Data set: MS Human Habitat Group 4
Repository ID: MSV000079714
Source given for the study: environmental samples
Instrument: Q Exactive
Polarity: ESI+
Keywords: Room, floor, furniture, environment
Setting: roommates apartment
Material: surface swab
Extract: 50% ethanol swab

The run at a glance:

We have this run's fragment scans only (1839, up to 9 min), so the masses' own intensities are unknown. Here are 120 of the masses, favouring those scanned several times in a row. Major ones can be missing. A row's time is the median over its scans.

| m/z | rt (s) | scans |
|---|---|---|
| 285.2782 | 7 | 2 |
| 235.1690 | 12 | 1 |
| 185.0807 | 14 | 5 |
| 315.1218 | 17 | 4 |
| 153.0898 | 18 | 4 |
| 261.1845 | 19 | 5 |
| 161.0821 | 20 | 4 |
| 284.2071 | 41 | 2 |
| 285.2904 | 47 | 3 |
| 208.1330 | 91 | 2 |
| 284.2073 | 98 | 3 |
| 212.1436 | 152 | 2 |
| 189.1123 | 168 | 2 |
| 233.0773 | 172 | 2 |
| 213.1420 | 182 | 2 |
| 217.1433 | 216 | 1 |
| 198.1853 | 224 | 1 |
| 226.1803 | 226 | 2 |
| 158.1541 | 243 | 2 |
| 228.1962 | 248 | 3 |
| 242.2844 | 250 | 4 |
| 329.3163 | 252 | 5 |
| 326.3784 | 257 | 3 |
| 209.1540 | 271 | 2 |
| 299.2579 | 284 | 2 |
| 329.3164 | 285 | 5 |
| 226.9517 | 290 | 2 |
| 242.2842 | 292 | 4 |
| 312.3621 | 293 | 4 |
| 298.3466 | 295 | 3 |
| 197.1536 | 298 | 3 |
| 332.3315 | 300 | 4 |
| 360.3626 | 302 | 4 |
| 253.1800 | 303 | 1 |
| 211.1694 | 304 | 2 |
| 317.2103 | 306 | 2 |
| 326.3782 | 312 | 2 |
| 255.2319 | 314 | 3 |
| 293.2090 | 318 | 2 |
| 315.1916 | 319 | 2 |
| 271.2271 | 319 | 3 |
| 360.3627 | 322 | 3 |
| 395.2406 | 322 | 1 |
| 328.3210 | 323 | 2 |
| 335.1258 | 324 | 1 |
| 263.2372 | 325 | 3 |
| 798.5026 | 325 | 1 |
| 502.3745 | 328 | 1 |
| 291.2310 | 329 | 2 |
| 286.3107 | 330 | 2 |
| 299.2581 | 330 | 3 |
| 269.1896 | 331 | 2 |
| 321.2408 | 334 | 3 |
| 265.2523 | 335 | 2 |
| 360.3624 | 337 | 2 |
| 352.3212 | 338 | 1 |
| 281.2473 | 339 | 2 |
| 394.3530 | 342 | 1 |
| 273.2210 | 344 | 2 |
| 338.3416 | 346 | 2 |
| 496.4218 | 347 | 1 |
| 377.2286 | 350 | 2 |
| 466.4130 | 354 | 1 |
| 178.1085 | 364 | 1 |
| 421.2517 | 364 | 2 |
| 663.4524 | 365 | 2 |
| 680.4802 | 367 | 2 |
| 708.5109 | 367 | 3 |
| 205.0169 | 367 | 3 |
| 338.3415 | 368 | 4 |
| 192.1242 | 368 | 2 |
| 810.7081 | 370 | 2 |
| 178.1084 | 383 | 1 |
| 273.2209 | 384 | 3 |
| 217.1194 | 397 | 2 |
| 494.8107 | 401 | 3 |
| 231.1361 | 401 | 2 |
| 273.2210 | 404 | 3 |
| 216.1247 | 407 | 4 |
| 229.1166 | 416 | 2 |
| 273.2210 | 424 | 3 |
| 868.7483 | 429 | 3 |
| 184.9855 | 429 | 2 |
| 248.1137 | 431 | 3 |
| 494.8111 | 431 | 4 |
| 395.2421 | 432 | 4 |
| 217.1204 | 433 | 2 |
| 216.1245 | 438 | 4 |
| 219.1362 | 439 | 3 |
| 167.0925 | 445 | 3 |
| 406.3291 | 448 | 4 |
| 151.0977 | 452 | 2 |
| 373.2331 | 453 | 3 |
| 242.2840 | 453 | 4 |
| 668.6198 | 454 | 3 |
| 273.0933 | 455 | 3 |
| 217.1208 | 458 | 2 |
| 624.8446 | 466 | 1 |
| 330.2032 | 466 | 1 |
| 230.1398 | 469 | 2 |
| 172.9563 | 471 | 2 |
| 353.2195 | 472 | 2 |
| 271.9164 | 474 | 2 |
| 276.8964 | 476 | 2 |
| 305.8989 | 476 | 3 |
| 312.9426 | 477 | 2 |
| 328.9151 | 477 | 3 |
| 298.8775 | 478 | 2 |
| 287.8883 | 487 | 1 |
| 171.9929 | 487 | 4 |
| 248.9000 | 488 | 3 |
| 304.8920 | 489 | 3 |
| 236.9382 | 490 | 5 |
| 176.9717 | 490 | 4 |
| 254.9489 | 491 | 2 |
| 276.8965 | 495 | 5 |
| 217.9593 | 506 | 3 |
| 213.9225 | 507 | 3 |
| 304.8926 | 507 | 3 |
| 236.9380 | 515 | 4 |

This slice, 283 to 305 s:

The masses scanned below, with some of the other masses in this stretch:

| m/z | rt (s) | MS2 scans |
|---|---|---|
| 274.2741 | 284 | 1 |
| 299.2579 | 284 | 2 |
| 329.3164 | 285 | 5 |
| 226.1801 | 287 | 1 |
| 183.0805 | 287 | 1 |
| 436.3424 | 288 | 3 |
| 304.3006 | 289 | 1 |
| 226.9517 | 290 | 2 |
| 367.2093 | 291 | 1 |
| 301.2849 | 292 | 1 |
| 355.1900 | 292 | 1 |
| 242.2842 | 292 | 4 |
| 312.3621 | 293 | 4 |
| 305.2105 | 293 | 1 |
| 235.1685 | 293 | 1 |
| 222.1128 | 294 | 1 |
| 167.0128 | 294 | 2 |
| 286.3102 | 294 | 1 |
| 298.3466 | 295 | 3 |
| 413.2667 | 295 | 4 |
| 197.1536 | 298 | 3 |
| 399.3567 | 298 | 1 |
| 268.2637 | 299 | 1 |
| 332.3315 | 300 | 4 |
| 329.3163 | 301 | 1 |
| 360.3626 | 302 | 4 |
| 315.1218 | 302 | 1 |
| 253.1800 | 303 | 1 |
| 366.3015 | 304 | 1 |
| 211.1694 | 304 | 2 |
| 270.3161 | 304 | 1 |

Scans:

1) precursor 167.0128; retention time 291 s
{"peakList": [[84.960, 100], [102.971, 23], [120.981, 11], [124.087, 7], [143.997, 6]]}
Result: Likely inorganic or metal-containing ion. Confidence 0.80.

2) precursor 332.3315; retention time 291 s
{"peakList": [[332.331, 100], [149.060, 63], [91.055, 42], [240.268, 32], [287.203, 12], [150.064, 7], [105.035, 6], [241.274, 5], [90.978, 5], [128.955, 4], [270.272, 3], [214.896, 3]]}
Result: Ion formula C23H42N+; adduct and structure open.

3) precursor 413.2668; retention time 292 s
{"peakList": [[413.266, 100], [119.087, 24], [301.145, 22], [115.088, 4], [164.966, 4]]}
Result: Ion formula C24H38NaO4+; adduct and structure open. A better scan would help confirm this.

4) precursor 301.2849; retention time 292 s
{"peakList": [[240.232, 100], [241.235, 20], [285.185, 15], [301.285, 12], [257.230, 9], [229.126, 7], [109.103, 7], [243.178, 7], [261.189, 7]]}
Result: Ion formula C17H37N2O2+; adduct and structure open. A better scan would help confirm this.

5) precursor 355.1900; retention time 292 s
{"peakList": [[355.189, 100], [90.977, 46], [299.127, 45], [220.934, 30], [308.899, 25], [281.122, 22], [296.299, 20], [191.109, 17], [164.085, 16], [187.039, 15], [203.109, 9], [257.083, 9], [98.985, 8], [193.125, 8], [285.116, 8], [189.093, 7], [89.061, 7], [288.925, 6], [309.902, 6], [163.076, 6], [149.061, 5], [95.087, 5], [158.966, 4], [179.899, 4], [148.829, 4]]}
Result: Small ions: 95.087 C7H11+, 89.061 C4H9O2+. Formula: undetermined. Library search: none.

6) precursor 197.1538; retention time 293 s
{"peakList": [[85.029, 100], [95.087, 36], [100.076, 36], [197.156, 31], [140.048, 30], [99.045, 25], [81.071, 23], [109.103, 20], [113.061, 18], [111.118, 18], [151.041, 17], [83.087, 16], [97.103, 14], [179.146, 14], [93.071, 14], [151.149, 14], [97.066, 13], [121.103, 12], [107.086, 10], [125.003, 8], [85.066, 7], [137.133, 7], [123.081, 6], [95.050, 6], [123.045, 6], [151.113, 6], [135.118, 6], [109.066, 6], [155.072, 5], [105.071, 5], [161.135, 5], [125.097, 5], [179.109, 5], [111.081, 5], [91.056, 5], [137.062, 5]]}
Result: Ion formula C12H21O2+; adduct and structure open. A better scan would help confirm this.

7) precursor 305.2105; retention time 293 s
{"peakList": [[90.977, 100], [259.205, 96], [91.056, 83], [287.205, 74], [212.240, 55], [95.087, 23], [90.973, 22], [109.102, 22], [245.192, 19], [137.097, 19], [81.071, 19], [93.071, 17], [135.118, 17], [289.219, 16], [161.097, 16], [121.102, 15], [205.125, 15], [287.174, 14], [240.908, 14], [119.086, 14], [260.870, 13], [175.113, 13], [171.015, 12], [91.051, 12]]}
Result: Losses from the precursor: CH2O2 to 259.205, C2H4O2 to 245.192. Small ions: 137.097 C9H13O+, 135.118 C10H15+, 121.102 C9H13+, 119.086 C9H11+, 95.087 C7H11+. Formula: undetermined. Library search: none.

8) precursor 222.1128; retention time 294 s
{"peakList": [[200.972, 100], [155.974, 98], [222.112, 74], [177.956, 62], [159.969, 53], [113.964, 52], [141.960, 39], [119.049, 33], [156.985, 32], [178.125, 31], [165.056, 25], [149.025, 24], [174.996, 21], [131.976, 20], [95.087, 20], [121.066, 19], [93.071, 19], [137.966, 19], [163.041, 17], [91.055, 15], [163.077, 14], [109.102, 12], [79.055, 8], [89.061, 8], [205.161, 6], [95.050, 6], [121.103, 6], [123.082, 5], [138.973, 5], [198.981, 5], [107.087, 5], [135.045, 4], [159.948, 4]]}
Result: Best ion formula, uncertain: C12H16NO3+. The call may need more than this one scan. Much of the strong signal is not assigned to this ion.

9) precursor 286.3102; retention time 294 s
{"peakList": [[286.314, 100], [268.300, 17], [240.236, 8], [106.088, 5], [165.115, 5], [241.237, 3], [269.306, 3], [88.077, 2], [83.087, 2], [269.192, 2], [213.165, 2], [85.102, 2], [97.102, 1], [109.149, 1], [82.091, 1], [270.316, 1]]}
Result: Losses from the precursor: H2O to 268.300. Small ions: 88.077 C4H10NO+, 85.102 C6H13+, 83.087 C6H11+. Formula: undetermined. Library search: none.

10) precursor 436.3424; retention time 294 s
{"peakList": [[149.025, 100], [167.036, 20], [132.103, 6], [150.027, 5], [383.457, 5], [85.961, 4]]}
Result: Best ion formula, uncertain: C26H46NO4+. A better scan would help confirm this.

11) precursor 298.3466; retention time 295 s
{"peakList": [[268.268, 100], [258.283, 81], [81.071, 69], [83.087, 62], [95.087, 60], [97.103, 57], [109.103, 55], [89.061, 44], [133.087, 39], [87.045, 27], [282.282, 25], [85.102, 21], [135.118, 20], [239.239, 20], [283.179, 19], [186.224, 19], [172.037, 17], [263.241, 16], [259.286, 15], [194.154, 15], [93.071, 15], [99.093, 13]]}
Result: Small ions: 87.045 C4H7O2+. Formula: undetermined. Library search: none.

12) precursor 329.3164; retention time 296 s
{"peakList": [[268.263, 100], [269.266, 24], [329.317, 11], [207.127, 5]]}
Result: Ion formula C19H41N2O2+; adduct and structure open. A better scan would help confirm this.

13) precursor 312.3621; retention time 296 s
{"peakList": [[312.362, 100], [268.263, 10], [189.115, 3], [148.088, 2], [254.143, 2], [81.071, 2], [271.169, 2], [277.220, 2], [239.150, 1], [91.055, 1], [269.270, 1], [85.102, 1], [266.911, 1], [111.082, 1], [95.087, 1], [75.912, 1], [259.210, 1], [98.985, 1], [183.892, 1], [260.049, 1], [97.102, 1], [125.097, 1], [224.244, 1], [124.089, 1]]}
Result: Small ions: 97.102 C7H13+, 85.102 C6H13+, 81.071 C6H9+. Formula: undetermined. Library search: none.

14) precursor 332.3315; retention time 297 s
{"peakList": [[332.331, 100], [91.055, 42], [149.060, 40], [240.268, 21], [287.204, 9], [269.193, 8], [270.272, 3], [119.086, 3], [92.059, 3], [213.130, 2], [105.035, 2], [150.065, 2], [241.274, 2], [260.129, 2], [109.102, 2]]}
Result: Best ion formula, uncertain: C23H42N+. The call may need more than this one scan.

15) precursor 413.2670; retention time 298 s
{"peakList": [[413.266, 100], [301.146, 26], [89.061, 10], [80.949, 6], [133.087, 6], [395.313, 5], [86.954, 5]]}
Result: Ion formula C24H38NaO4+; adduct and structure open. A better scan would help confirm this.

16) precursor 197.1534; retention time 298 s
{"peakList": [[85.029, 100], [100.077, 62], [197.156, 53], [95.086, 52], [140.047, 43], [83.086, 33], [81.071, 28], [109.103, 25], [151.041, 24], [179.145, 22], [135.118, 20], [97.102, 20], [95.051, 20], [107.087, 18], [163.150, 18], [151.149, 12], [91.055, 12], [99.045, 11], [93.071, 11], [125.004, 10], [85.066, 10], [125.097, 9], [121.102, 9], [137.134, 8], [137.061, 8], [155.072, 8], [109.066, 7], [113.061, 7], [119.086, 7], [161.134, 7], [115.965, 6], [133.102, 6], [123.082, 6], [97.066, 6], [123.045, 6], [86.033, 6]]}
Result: Losses from the precursor: CH2O2 to 151.149. Small ions: 151.149 C11H19+, 137.134 C10H17+, 125.097 C8H13O+, 121.102 C9H13+, 113.061 C6H9O2+, 95.086 C7H11+, 85.066 C5H9O+, 85.029 C4H5O2+, 83.086 C6H11+. Formula: undetermined. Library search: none.

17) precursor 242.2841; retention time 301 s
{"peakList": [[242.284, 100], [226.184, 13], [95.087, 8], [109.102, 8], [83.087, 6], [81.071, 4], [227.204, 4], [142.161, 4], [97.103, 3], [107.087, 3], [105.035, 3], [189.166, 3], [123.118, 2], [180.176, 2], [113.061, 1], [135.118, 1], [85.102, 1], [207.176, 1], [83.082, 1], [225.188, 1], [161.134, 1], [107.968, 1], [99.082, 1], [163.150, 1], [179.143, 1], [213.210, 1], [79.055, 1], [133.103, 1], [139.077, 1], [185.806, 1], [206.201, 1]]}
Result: Best ion formula, uncertain: C16H36N+.

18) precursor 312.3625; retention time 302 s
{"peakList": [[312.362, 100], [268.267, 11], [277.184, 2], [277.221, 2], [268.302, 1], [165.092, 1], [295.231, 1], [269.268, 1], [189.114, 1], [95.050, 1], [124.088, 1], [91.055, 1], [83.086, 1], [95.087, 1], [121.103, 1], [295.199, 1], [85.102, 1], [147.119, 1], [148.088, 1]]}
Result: Small ions: 95.050 C6H7O+, 91.055 C7H7+, 83.086 C6H11+. Formula: undetermined. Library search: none.

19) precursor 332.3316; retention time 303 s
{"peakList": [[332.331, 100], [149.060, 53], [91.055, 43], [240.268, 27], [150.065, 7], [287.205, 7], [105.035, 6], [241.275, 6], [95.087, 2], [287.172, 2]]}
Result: Ion formula C23H42N+; adduct and structure open.

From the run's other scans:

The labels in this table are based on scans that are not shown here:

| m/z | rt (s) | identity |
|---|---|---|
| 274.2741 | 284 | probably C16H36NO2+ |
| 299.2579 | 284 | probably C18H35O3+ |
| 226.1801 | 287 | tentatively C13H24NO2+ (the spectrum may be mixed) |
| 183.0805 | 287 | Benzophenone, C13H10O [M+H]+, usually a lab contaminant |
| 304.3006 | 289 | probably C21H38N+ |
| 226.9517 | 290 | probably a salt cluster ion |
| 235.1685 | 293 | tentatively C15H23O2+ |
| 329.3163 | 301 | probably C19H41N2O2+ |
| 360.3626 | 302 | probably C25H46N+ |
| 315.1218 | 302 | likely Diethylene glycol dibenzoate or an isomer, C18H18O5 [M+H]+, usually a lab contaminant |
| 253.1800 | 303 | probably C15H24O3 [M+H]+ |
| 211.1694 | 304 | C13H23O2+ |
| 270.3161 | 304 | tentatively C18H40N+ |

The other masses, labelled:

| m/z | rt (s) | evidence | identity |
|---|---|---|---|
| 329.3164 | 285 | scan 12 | probably C19H41N2O2+ |
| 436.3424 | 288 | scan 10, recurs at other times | tentatively C26H46NO4+ (perhaps background, or a peak's tail) |
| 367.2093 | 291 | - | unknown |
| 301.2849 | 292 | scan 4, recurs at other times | probably C17H37N2O2+ (perhaps background, or a peak's tail) |
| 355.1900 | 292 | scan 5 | unknown |
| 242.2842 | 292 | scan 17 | tentatively C16H36N+ |
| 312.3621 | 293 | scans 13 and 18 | unknown |
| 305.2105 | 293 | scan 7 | unknown |
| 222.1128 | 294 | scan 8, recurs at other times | tentatively C12H16NO3+ (the spectrum may be mixed) (perhaps background, or a peak's tail) |
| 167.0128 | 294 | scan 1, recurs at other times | probably an inorganic or metal-containing ion (perhaps background, or a peak's tail) |
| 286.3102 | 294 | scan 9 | unknown |
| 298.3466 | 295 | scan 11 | unknown |
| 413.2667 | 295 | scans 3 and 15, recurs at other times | probably C24H38NaO4+ (perhaps background, or a peak's tail) |
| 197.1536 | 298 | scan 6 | probably C12H21O2+ |
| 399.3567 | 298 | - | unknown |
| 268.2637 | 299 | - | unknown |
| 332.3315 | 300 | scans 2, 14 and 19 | probably C23H42N+ |
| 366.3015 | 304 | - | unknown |